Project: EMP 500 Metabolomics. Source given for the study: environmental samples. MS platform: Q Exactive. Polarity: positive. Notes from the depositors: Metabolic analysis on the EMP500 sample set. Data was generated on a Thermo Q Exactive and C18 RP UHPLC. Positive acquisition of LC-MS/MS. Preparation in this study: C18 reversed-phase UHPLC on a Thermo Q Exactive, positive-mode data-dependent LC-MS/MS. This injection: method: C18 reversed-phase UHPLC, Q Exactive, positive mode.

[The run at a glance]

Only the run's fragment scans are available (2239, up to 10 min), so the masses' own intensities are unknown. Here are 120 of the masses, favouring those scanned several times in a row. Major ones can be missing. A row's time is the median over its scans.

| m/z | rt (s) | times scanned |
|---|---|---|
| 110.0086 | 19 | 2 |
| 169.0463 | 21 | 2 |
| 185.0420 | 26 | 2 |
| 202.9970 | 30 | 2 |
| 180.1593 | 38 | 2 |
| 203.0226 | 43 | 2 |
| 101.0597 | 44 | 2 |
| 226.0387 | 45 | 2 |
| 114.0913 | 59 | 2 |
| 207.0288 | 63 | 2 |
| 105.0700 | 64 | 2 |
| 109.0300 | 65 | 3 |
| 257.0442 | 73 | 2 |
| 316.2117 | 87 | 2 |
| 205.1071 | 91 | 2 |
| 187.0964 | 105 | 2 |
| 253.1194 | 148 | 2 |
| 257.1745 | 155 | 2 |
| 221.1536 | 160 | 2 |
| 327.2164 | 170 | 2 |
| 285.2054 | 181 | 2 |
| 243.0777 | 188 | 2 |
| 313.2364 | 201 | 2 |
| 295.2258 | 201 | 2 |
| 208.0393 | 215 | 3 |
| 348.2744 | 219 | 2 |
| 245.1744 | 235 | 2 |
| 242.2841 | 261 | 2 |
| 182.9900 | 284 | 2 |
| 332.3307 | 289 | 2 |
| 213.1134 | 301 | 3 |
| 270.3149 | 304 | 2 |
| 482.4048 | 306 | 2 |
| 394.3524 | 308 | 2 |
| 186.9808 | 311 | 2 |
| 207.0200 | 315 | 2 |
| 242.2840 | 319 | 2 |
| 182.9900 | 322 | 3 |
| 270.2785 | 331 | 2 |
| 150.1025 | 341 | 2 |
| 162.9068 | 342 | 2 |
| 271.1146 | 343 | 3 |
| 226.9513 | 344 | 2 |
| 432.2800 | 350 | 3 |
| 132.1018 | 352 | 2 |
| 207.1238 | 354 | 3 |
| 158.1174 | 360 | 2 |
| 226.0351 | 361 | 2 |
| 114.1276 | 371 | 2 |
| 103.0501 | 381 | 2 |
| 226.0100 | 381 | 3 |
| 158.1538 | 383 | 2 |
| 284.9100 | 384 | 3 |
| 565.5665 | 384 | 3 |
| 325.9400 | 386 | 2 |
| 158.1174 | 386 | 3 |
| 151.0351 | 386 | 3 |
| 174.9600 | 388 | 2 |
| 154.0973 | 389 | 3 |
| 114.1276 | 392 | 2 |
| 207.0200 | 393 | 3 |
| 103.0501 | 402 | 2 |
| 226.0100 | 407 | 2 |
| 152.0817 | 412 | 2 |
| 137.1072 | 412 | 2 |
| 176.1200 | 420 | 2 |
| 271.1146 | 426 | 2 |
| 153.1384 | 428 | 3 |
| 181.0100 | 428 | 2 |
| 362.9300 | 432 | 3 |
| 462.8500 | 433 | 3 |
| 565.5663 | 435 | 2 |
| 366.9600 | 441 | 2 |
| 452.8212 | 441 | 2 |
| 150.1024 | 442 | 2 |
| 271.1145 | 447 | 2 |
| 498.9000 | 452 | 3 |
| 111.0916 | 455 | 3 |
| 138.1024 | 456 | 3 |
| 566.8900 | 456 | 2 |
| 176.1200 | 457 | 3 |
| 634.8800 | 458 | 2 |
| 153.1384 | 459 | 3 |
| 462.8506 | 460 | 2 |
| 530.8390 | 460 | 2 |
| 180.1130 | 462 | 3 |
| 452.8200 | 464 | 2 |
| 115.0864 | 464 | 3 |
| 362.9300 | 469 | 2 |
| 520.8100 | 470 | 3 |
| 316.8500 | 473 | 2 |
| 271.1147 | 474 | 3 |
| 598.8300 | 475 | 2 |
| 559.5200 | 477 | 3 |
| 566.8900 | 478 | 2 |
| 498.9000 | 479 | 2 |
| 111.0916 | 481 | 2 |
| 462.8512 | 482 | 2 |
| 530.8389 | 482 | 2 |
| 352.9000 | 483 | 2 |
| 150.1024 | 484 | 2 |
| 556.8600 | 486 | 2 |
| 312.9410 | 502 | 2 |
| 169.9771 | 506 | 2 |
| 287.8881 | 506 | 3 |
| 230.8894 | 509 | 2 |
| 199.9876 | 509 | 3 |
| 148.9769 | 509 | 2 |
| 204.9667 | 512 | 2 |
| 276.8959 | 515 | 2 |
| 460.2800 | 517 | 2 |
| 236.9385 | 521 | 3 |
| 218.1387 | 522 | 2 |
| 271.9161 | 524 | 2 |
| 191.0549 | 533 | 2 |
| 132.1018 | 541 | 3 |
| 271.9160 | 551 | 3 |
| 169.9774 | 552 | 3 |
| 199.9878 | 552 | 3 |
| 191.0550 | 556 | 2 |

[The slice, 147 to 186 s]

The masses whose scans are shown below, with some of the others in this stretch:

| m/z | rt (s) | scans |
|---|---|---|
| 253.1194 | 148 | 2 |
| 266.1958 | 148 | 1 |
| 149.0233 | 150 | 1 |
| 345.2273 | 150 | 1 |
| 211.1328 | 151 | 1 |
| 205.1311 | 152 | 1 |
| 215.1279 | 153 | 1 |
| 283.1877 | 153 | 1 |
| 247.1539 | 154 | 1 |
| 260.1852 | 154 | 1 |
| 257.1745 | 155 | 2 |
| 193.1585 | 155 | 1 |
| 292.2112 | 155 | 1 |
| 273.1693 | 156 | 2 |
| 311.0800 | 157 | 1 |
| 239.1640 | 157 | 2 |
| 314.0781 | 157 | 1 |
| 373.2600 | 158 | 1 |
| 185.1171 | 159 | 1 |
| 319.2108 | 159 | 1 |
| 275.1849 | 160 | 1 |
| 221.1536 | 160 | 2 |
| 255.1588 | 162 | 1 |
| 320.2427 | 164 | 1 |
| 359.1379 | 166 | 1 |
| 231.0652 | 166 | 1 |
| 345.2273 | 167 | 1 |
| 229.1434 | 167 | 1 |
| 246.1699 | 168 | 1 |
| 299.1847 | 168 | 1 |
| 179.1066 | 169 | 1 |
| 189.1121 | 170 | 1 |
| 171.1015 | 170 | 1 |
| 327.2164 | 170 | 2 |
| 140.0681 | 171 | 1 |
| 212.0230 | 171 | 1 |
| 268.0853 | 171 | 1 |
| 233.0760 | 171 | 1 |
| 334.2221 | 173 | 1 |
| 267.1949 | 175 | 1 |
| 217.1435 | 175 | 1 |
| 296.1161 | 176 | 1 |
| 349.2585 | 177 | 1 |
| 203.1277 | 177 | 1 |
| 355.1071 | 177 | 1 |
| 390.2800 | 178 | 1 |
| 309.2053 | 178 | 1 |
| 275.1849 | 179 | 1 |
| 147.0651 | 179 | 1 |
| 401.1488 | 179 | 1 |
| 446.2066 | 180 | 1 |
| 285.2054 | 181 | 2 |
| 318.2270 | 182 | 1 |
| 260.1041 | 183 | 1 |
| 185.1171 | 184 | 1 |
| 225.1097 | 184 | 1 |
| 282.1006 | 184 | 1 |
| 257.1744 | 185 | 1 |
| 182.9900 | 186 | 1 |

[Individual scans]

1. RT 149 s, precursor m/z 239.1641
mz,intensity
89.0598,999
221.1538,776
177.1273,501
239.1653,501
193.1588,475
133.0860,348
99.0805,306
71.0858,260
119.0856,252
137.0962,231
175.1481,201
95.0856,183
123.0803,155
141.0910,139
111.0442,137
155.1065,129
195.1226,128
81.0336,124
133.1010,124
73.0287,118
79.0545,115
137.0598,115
The ion is C14H23O3+. This scan alone may not settle the call. Estimated probability 0.98.
Assigned peaks:
239.1653 precursor
221.1538 C14H21O2+ loss of H2O
193.1588 C13H21O+ loss of CH2O2
177.1273 C12H17O+ loss of C2H6O2
175.1481 C13H19+ loss of CH2O2 + H2O
155.1065 C9H15O2+ loss of C5H8O
141.0910 C8H13O2+ loss of C6H10O
137.0962 C9H13O+ loss of C5H10O2
137.0598 C8H9O2+ loss of C6H14O
133.1010 C10H13+ loss of C4H10O3
123.0803 C8H11O+ loss of C6H12O2
119.0856 C9H11+ loss of C5H12O3
111.0442 C6H7O2+ loss of C8H16O
99.0805 C6H11O+ loss of C8H12O2
95.0856 C7H11+ loss of C7H12O3
81.0336 C5H5O+ loss of C9H18O2
79.0545 C6H7+ loss of C8H16O3
73.0287 C3H5O2+ loss of C11H18O
71.0858 C5H11+ loss of C9H12O3

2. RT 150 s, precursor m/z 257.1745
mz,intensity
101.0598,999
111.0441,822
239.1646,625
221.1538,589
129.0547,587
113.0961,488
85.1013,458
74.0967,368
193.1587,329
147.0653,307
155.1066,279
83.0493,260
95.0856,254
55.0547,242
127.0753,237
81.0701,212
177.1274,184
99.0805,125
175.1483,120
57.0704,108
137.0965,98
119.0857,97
Likely formula C14H24O4 ([M+H]+, ion C14H25O4+). Estimated probability 0.88.
Assigned peaks:
239.1646 C14H23O3+ loss of H2O
221.1538 C14H21O2+ loss of 2 H2O
193.1587 C13H21O+ loss of CH2O2 + H2O
177.1274 C12H17O+
175.1483 C13H19+
155.1066 C9H15O2+ loss of C5H10O2
147.0653 C6H11O4+ loss of C8H14
137.0965 C9H13O+ loss of C5H12O3
129.0547 C6H9O3+ loss of C8H16O
127.0753 C7H11O2+ loss of C7H14O2
119.0857 C9H11+
113.0961 C7H13O+ loss of C7H12O3
111.0441 C6H7O2+ loss of C8H18O2
101.0598 C5H9O2+ loss of C9H16O2
99.0805 C6H11O+ loss of C8H14O3
95.0856 C7H11+ loss of C7H14O4
85.1013 C6H13+ loss of C8H12O4
83.0493 C5H7O+ loss of C9H18O3
81.0701 C6H9+ loss of C8H16O4
57.0704 C4H9+
55.0547 C4H7+
Candidates for C14H24O4 [M+H]+, with the chance of each:
CCCCCCC(=O)CC(=O)CCCCC(=O)O (in silico): 0.13
not listed: 0.87

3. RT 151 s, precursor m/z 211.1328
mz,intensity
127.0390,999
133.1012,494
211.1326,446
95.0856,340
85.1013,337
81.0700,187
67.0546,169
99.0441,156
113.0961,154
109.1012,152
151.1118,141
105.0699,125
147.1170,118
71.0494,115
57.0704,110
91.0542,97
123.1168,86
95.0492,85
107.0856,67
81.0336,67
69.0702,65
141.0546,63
The ion is C12H19O3+. Estimated probability 1.00.
Assigned peaks:
211.1326 precursor
151.1118 C10H15O+ loss of C2H4O2
147.1170 C11H15+ loss of CH2O2 + H2O
141.0546 C7H9O3+ loss of C5H10
133.1012 C10H13+ loss of C2H6O3
127.0390 C6H7O3+ loss of C6H12
123.1168 C9H15+ loss of C3H4O3
113.0961 C7H13O+ loss of C5H6O2
109.1012 C8H13+ loss of C4H6O3
107.0856 C8H11+ loss of C4H8O3
105.0699 C8H9+ loss of C4H10O3
99.0441 C5H7O2+ loss of C7H12O
95.0856 C7H11+ loss of C5H8O3
95.0492 C6H7O+ loss of C6H12O2
91.0542 C7H7+ loss of C5H12O3
85.1013 C6H13+ loss of C6H6O3
81.0700 C6H9+ loss of C6H10O3
81.0336 C5H5O+ loss of C7H14O2
71.0494 C4H7O+ loss of C8H12O2
69.0702 C5H9+ loss of C7H10O3
67.0546 C5H7+ loss of C7H12O3
57.0704 C4H9+ loss of C8H10O3

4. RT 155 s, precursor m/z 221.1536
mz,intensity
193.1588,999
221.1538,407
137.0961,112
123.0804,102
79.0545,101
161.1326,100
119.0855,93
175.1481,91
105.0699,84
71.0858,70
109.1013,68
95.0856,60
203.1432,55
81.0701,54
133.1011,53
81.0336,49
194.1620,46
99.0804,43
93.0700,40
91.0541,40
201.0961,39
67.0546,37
The ion is C14H21O2+. Estimated probability 1.00.
Assigned peaks:
221.1538 precursor
203.1432 C14H19O+ loss of H2O
193.1588 C13H21O+ loss of CO
175.1481 C13H19+ loss of CH2O2
161.1326 C12H17+ loss of C2H4O2
137.0961 C9H13O+ loss of C5H8O
133.1011 C10H13+ loss of C4H8O2
123.0804 C8H11O+ loss of C6H10O
119.0855 C9H11+ loss of C5H10O2
109.1013 C8H13+ loss of C6H8O2
105.0699 C8H9+ loss of C6H12O2
99.0804 C6H11O+ loss of C8H10O
95.0856 C7H11+ loss of C7H10O2
93.0700 C7H9+ loss of C7H12O2
81.0701 C6H9+ loss of C8H12O2
81.0336 C5H5O+ loss of C9H16O
79.0545 C6H7+ loss of C8H14O2
71.0858 C5H11+ loss of C9H10O2

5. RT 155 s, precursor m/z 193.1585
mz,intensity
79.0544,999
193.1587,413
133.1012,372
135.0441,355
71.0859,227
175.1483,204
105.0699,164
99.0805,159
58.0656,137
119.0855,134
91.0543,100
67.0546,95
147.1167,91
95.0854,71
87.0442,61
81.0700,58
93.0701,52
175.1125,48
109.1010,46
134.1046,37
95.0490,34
The ion is C13H21O+. Estimated probability 1.00.
Assigned peaks:
193.1587 precursor
175.1483 C13H19+ loss of H2O
147.1167 C11H15+ loss of C2H6O
133.1012 C10H13+ loss of C3H8O
119.0855 C9H11+ loss of C4H10O
109.1010 C8H13+ loss of C5H8O
105.0699 C8H9+ loss of C5H12O
99.0805 C6H11O+ loss of C7H10
95.0854 C7H11+ loss of C6H10O
93.0701 C7H9+ loss of C6H12O
91.0543 C7H7+ loss of C6H14O
81.0700 C6H9+ loss of C7H12O
79.0544 C6H7+ loss of C7H14O
71.0859 C5H11+ loss of C8H10O
67.0546 C5H7+ loss of C8H14O

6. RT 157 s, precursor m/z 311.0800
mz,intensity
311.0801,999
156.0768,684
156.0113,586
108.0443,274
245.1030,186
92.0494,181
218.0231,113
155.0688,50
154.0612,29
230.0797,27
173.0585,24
Putatively Sulfadimethoxine (C12H14N4O4S, [M+H]+): COc1cc(NS(=O)(=O)c2ccc(N)cc2)nc(OC)n1 The spectrum does not separate it from Sulfadoxine (COc1ncnc(NS(=O)(=O)c2ccc(N)cc2)c1OC).
Assigned peaks:
311.0801 precursor
245.1030 C12H13N4O2+ loss of H2O2S
218.0231 C6H8N3O4S+ loss of C6H7N
156.0768 C6H10N3O2+ loss of C6H5NO2S
156.0113 C6H6NO2S+ loss of C6H9N3O2
154.0612 C6H8N3O2+ loss of C6H7NO2S
108.0443 C6H6NO+
92.0494 C6H6N+

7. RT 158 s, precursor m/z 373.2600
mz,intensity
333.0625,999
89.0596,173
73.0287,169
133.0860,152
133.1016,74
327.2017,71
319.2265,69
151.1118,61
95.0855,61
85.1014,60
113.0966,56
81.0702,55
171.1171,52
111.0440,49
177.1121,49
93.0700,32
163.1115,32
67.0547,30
Small ions: 171.1171 C13H15+, 133.1016 C10H13+, 133.0860 C6H13O3+, 113.0966 C7H13O+, 95.0855 C7H11+, 89.0596 C4H9O2+, 85.1014 C6H13+, 81.0702 C6H9+, 73.0287 C3H5O2+. Commonly read as 133.0860 (polyethylene glycol unit), 89.0596 (polyethylene glycol unit), though other structures fit. No formula scored well. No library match.

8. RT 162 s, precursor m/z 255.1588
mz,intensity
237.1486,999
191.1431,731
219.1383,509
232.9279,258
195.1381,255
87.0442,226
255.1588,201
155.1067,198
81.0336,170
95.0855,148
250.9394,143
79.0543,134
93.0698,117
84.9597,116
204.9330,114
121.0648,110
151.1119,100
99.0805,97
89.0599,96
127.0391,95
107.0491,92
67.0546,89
The ion is C14H23O4+. Estimated probability 0.99.
Assigned peaks:
255.1588 precursor
237.1486 C14H21O3+ loss of H2O
219.1383 C14H19O2+ loss of 2 H2O
195.1381 C12H19O2+ loss of C2H4O2
191.1431 C13H19O+ loss of CH2O2 + H2O
155.1067 C9H15O2+ loss of C5H8O2
151.1119 C10H15O+ loss of C4H8O3
127.0391 C6H7O3+ loss of C8H16O
121.0648 C8H9O+ loss of C6H14O3
107.0491 C7H7O+ loss of C7H16O3
99.0805 C6H11O+ loss of C8H12O3
95.0855 C7H11+ loss of C7H12O4
93.0698 C7H9+ loss of C7H14O4
87.0442 C4H7O2+ loss of C10H16O2
81.0336 C5H5O+ loss of C9H18O3
79.0543 C6H7+ loss of C8H16O4
67.0546 C5H7+ loss of C9H16O4

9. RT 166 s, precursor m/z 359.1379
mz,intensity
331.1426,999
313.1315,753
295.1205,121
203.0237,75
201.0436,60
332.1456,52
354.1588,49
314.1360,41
Losses from the precursor: CO to 331.1426, CH2O2 to 313.1315. Candidate ion formulas, none certain: C14H23N4O5S+ 0.15. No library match.

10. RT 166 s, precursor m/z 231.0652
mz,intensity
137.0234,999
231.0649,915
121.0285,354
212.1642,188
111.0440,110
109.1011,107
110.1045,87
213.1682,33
Ion formula probably C13H11O4+. This scan alone may not settle the call. Estimated probability 0.67.
Assigned peaks:
231.0649 precursor
137.0234 C7H5O3+ loss of C6H6O
121.0285 C7H5O2+ loss of C6H6O2
111.0440 C6H7O2+ loss of C7H4O2
Candidates for C13H10O4 [M+H]+, with the chance of each:
4-methoxy-7-methylfuro[2,3-f]chromen-9-one, COc1cc2oc(C)cc(=O)c2c2occc12: 0.05
4-methoxy-2-methylfuro[3,2-f]chromen-7-one, COc1cc2oc(=O)ccc2c2cc(C)oc12: 0.05
7-methoxy-3-methylfuro[3,2-c]chromen-4-one, COc1ccc2c(c1)oc(=O)c1c(C)coc12: 0.04
not listed: 0.86

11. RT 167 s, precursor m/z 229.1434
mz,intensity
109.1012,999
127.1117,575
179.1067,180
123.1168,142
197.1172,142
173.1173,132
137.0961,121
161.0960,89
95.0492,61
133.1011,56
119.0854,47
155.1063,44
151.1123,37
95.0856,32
Likely formula C12H20O4 ([M+H]+, ion C12H21O4+). Estimated probability 0.99.
Assigned peaks:
197.1172 C11H17O3+ loss of CH4O
179.1067 C11H15O2+
173.1173 C9H17O3+ loss of C3H4O
161.0960 C11H13O+
155.1063 C9H15O2+ loss of C3H6O2
137.0961 C9H13O+ loss of C3H8O3
133.1011 C10H13+
127.1117 C8H15O+ loss of C4H6O3
123.1168 C9H15+ loss of C3H6O4
119.0854 C9H11+
109.1012 C8H13+ loss of C4H8O4
95.0492 C6H7O+ loss of C6H14O3

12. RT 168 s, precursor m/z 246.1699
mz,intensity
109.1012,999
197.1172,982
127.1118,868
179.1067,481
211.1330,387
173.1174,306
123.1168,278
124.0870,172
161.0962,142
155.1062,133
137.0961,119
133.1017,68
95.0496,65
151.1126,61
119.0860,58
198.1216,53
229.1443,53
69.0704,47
Elutes with scan 11, and the two masses fit one molecule, C12H20O4, as [M+H]+ there and [M+NH4]+ here. That would make the ion C12H24NO4+.
Assigned peaks:
229.1443 C12H21O4+ loss of NH3
211.1330 C12H19O3+ loss of H2O + NH3
197.1172 C11H17O3+
179.1067 C11H15O2+
173.1174 C9H17O3+ loss of C3H7NO
161.0962 C11H13O+
155.1062 C9H15O2+ loss of C3H9NO2
151.1126 C10H15O+
137.0961 C9H13O+
133.1017 C10H13+
127.1118 C8H15O+ loss of C4H9NO3
123.1168 C9H15+ loss of C3H9NO4
119.0860 C9H11+
109.1012 C8H13+ loss of C4H11NO4
95.0496 C6H7O+
69.0704 C5H9+ loss of C7H15NO4

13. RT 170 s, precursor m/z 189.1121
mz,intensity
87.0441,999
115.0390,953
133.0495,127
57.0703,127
Likely formula C9H16O4 ([M+H]+, ion C9H17O4+). Estimated probability 0.99.
Assigned peaks:
133.0495 C5H9O4+ loss of C4H8
115.0390 C5H7O3+ loss of C4H10O
87.0441 C4H7O2+ loss of C5H10O2
57.0703 C4H9+ loss of C5H8O4

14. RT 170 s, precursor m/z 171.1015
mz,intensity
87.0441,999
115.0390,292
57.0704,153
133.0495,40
The ion is C9H15O3+. Estimated probability 0.99.
Assigned peaks:
115.0390 C5H7O3+ loss of C4H8
87.0441 C4H7O2+ loss of C5H8O
57.0704 C4H9+ loss of C5H6O3

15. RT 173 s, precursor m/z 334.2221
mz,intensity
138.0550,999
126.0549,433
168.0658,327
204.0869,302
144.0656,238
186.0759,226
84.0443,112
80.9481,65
Likely formula C16H31NO6 ([M+H]+, ion C16H32NO6+). Estimated probability 0.99.
Assigned peaks:
204.0869 C8H14NO5+ loss of C8H18O
168.0658 C8H10NO3+
144.0656 C6H10NO3+ loss of C10H22O3
138.0550 C7H8NO2+
126.0549 C6H8NO2+
84.0443 C4H6NO+
Candidates for C16H31NO6 [M+H]+, with the chance of each:
CCCCCCCCOC1OC(CO)C(O)C(O)C1NC(C)=O: 0.10
CCCCCCC(C)OC1OC(CO)C(O)C(O)C1NC(C)=O (in silico): 0.03
not listed: 0.87

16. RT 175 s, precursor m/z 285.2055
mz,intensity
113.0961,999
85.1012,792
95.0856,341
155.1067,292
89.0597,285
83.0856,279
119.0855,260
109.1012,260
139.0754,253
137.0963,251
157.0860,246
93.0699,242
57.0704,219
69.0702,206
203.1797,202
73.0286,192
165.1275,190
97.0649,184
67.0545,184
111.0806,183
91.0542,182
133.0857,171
The ion is C16H29O4+. Estimated probability 1.00.
Assigned peaks:
203.1797 C15H23+
165.1275 C11H17O+ loss of C5H12O3
157.0860 C8H13O3+ loss of C8H16O
155.1067 C9H15O2+ loss of C7H14O2
139.0754 C8H11O2+ loss of C8H18O2
137.0963 C9H13O+ loss of C7H16O3
119.0855 C9H11+
113.0961 C7H13O+ loss of C9H16O3
111.0806 C7H11O+ loss of C9H18O3
109.1012 C8H13+ loss of C8H16O4
97.0649 C6H9O+ loss of C10H20O3
95.0856 C7H11+ loss of C9H18O4
93.0699 C7H9+ loss of C9H20O4
91.0542 C7H7+
85.1012 C6H13+
83.0856 C6H11+
73.0286 C3H5O2+
69.0702 C5H9+
67.0545 C5H7+
57.0704 C4H9+

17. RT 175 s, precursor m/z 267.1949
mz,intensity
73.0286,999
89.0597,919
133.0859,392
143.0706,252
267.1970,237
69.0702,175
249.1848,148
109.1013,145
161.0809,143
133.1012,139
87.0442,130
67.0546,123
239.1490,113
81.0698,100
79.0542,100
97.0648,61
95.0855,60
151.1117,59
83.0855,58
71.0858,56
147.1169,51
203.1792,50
The ion is C16H27O3+. Estimated probability 0.99.
Assigned peaks:
267.1970 precursor
249.1848 C16H25O2+ loss of H2O
203.1792 C15H23+ loss of CH2O2 + H2O
151.1117 C10H15O+ loss of C6H12O2
147.1169 C11H15+ loss of C5H12O3
143.0706 C7H11O3+ loss of C9H16
133.1012 C10H13+ loss of C6H14O3
109.1013 C8H13+ loss of C8H14O3
97.0648 C6H9O+ loss of C10H18O2
95.0855 C7H11+ loss of C9H16O3
87.0442 C4H7O2+ loss of C12H20O
83.0855 C6H11+ loss of C10H16O3
81.0698 C6H9+ loss of C10H18O3
79.0542 C6H7+ loss of C10H20O3
73.0286 C3H5O2+ loss of C13H22O
71.0858 C5H11+ loss of C11H16O3
69.0702 C5H9+ loss of C11H18O3
67.0546 C5H7+

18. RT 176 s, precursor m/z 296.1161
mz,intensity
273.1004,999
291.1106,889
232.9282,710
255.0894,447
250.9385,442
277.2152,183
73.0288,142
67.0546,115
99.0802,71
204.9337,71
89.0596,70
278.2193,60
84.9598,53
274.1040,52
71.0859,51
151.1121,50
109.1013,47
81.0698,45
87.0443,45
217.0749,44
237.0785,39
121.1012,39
Small ions: 151.1121 C10H15O+, 89.0596 C4H9O2+, 73.0288 C3H5O2+, 71.0859 C5H11+, 67.0546 C5H7+. No formula scored well. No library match.

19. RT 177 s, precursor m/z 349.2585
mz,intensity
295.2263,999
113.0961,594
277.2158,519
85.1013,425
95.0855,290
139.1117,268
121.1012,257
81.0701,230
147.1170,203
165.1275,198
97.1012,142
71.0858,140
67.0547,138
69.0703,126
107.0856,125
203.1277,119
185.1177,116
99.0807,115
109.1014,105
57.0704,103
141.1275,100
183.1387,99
Likely formula C18H36O6 ([M+H]+, ion C18H37O6+). Estimated probability 0.98.
Assigned peaks:
295.2263 C18H31O3+ loss of 3 H2O
277.2158 C18H29O2+
203.1277 C10H19O4+ loss of C8H18O2
185.1177 C10H17O3+
183.1387 C11H19O2+
165.1275 C11H17O+
147.1170 C11H15+
141.1275 C9H17O+
139.1117 C9H15O+
121.1012 C9H13+
113.0961 C7H13O+
109.1014 C8H13+
107.0856 C8H11+
99.0807 C6H11O+
97.1012 C7H13+
95.0855 C7H11+
85.1013 C6H13+
81.0701 C6H9+
71.0858 C5H11+
69.0703 C5H9+
67.0547 C5H7+
57.0704 C4H9+
Candidates for C18H36O6 [M+H]+, with the chance of each:
9,10,12,13-Tetrahydroxyoctadecanoic acid, CCCCCC(O)C(O)CC(O)C(O)CCCCCCCC(=O)O: 0.34
Tetrasclerol E, CCCC(O)C(O)CCC(O)C(O)CCCCCCCCC(=O)O: 0.06
not listed: 0.60

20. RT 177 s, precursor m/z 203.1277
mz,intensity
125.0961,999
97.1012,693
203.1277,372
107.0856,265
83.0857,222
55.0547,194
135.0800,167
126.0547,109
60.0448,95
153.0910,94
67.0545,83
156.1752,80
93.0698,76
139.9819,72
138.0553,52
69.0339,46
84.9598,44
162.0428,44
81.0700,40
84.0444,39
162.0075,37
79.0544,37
Level 3: related to the [M+H]+ ion of Azelaic acid, O=C(O)CCCCCCCC(=O)O, with +CH2 (+14.0157 Da). (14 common, 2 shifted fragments) So [M+H]+ of C10H18O4. Likely change: one more CH2 (methylated form or homolog). The scaffold is a hypothesis.
Assigned peaks:
203.1277 precursor
153.0910 C9H13O2+
135.0800 C9H11O+
125.0961 C8H13O+ loss of C2H6O3
107.0856 C8H11+
97.1012 C7H13+ loss of C3H6O4
93.0698 C7H9+
83.0857 C6H11+ loss of C4H8O4
81.0700 C6H9+ loss of C4H10O4
79.0544 C6H7+
69.0339 C4H5O+ loss of C6H14O3
67.0545 C5H7+ loss of C5H12O4
55.0547 C4H7+ loss of C6H12O4

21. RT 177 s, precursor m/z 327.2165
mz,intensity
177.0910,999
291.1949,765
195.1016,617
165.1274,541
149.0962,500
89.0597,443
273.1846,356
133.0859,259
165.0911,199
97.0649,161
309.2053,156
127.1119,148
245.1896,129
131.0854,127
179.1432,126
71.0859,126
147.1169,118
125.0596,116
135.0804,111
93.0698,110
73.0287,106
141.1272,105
The ion is C18H31O5+. Estimated probability 1.00.
Assigned peaks:
309.2053 C18H29O4+ loss of H2O
291.1949 C18H27O3+ loss of 2 H2O
273.1846 C18H25O2+ loss of 3 H2O
245.1896 C17H25O+
195.1016 C11H15O3+ loss of C7H16O2
179.1432 C12H19O+ loss of C6H12O4
177.0910 C11H13O2+
165.1274 C11H17O+ loss of C7H14O4
165.0911 C10H13O2+ loss of C8H18O3
149.0962 C10H13O+ loss of C8H18O4
147.1169 C11H15+ loss of C7H16O5
141.1272 C9H17O+ loss of C9H14O4
135.0804 C9H11O+ loss of C9H20O4
131.0854 C10H11+
127.1119 C8H15O+
125.0596 C7H9O2+
97.0649 C6H9O+
93.0698 C7H9+
73.0287 C3H5O2+
71.0859 C5H11+

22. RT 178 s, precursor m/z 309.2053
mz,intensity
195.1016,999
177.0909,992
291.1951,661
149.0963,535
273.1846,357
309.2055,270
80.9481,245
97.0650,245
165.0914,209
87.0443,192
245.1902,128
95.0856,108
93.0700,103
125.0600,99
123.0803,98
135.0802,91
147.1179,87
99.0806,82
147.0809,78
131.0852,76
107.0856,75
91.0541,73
The ion is C18H29O4+. Estimated probability 1.00.
Assigned peaks:
309.2055 precursor
291.1951 C18H27O3+ loss of H2O
273.1846 C18H25O2+ loss of 2 H2O
245.1902 C17H25O+ loss of CH2O2 + H2O
195.1016 C11H15O3+ loss of C7H14O
177.0909 C11H13O2+ loss of C7H16O2
165.0914 C10H13O2+ loss of C8H16O2
149.0963 C10H13O+ loss of C8H16O3
147.0809 C10H11O+ loss of C8H18O3
135.0802 C9H11O+ loss of C9H18O3
131.0852 C10H11+ loss of C8H18O4
125.0600 C7H9O2+ loss of C11H20O2
123.0803 C8H11O+ loss of C10H18O3
107.0856 C8H11+
99.0806 C6H11O+
97.0650 C6H9O+
95.0856 C7H11+
93.0700 C7H9+
91.0541 C7H7+
87.0443 C4H7O2+

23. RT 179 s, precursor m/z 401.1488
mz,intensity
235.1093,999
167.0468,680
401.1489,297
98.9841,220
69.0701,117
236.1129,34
[M+H]+ of C15H30O8P2; a weak lead is CC1(C)COP(=O)(OCC(C)(C)COP2(=O)OCC(C)(C)CO2)OC1 or something close to it. Estimated probability 0.51.
Assigned peaks:
401.1489 precursor
235.1093 C10H20O4P+ loss of C5H11O4P
167.0468 C5H12O4P+
98.9841 H4O4P+
69.0701 C5H9+
Candidates for C15H30O8P2 [M+H]+, with the chance of each:
CC1(C)COP(=O)(OCC(C)(C)COP2(=O)OCC(C)(C)CO2)OC1: 0.37
CC1(C)COP(=O)(OCCCCCOP2(=O)OCC(C)(C)CO2)OC1 (in silico): 0.05
not listed: 0.58

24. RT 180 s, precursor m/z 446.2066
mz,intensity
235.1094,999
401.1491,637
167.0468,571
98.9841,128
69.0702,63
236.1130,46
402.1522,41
Losses from the precursor: C2H7N to 401.1491. Small ions: 69.0702 C5H9+. Candidate ion formulas, none certain: C17H38NO8P2+ 0.08. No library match.

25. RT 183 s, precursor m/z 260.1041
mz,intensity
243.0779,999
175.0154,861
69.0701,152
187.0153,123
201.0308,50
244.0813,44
Ion formula probably C11H19NO4P+. Another ion of the same compound would help confirm this. Estimated probability 0.71.
Assigned peaks:
243.0779 C11H16O4P+ loss of NH3
201.0308 C8H10O4P+ loss of C3H9N
187.0153 C7H8O4P+ loss of C4H11N
175.0154 C6H8O4P+ loss of C5H11N
69.0701 C5H9+ loss of C6H10NO4P

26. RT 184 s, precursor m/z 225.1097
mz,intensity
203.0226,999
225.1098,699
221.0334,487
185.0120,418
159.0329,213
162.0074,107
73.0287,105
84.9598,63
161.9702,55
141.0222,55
The ion is C10H18NaO4+. Another ion of the same compound would help confirm this. Some main peaks are unassigned, so the spectrum may be mixed.

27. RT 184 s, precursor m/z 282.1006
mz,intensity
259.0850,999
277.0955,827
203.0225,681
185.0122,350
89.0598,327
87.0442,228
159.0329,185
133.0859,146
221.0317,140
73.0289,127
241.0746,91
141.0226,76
Likely metal adduct ion. Estimated probability 0.69.

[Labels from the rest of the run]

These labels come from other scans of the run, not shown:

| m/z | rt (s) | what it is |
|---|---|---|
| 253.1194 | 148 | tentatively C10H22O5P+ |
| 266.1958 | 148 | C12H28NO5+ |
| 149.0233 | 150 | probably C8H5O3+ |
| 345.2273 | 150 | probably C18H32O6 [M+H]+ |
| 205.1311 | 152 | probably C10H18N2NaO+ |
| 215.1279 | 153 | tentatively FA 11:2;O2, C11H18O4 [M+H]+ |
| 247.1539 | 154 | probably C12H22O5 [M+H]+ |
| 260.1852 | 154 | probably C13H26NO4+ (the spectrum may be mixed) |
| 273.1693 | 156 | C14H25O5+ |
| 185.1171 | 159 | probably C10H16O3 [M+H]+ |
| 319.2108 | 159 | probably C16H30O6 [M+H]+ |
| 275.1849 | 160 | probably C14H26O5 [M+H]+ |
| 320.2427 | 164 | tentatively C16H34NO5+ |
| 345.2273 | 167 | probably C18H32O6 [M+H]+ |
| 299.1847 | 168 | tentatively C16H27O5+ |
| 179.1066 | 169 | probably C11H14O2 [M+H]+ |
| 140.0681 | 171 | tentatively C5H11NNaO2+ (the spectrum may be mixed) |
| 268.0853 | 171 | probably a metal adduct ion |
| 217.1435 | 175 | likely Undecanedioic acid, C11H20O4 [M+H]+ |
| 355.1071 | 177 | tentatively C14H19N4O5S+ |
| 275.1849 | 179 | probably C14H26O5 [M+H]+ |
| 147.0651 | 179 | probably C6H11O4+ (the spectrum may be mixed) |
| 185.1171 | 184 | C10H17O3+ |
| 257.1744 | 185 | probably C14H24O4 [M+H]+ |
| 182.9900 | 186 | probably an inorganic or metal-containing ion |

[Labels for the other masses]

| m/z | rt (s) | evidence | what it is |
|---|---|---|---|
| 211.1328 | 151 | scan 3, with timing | probably [M+H-2H2O]+ of the molecule that gives 247.1539 (C12H22O5) |
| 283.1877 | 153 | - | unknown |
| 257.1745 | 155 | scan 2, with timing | probably [M+H-H2O]+ of the molecule that gives 275.1849 (C14H26O5) |
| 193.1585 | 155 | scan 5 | C13H21O+ |
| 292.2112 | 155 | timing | probably [M+NH4]+ of the molecule that gives 275.1849 (C14H26O5) |
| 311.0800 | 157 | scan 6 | putatively Sulfadimethoxine or an isomer, C12H14N4O4S [M+H]+, often an added standard |
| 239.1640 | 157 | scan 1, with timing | probably [M+H-2H2O]+ of the molecule that gives 275.1849 (C14H26O5) |
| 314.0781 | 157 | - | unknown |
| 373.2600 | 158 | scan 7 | unknown |
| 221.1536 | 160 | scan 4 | C14H21O2+ |
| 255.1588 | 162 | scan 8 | C14H23O4+ |
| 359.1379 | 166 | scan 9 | unknown |
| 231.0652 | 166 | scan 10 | tentatively C13H11O4+ |
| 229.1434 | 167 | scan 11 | probably C12H20O4 [M+H]+ |
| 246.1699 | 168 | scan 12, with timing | probably [M+NH4]+ of the molecule that gives 229.1434 (C12H20O4) |
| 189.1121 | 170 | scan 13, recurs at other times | probably C9H16O4 [M+H]+ (perhaps background, or a peak's tail) |
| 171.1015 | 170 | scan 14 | C9H15O3+ |
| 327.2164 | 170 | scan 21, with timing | probably [M+H-H2O]+ of the molecule that gives 345.2273 (C18H32O6) |
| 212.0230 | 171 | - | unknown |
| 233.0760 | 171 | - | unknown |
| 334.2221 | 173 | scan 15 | probably C16H31NO6 [M+H]+ |
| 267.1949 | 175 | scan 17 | C16H27O3+ |
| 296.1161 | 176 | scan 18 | unknown |
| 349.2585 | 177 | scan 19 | probably C18H36O6 [M+H]+ |
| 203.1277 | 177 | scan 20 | probably C10H18O4 [M+H]+ |
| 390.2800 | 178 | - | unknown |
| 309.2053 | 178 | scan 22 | C18H29O4+ |
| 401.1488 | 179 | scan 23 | tentatively CC1(C)COP(=O)(OCC(C)(C)COP2(=O)OCC(C)(C)CO2)OC1 or an isomer, C15H30O8P2 [M+H]+, usually a lab contaminant |
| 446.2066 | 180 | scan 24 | unknown |
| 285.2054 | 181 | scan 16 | C16H29O4+ |
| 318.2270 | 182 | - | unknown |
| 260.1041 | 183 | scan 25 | tentatively C11H19NO4P+ |
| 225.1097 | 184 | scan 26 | probably C10H18NaO4+ (the spectrum may be mixed) |
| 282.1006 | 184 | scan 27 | probably a metal adduct ion |

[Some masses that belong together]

- At 154 s, 2 masses probably come from one molecule, C12H22O5: 247.1539 [M+H]+ and 211.1328 [M+H-2H2O]+.
- At 160 s, 4 masses probably come from one molecule, C14H26O5: 275.1849 [M+H]+, 292.2112 [M+NH4]+, 257.1745 [M+H-H2O]+ and 239.1640 [M+H-2H2O]+.
- At 167 s, 2 masses probably come from one molecule, C18H32O6: 345.2273 [M+H]+ and 327.2164 [M+H-H2O]+.
- At 167 s, 2 masses probably come from one molecule, C12H20O4: 229.1434 [M+H]+ and 246.1699 [M+NH4]+.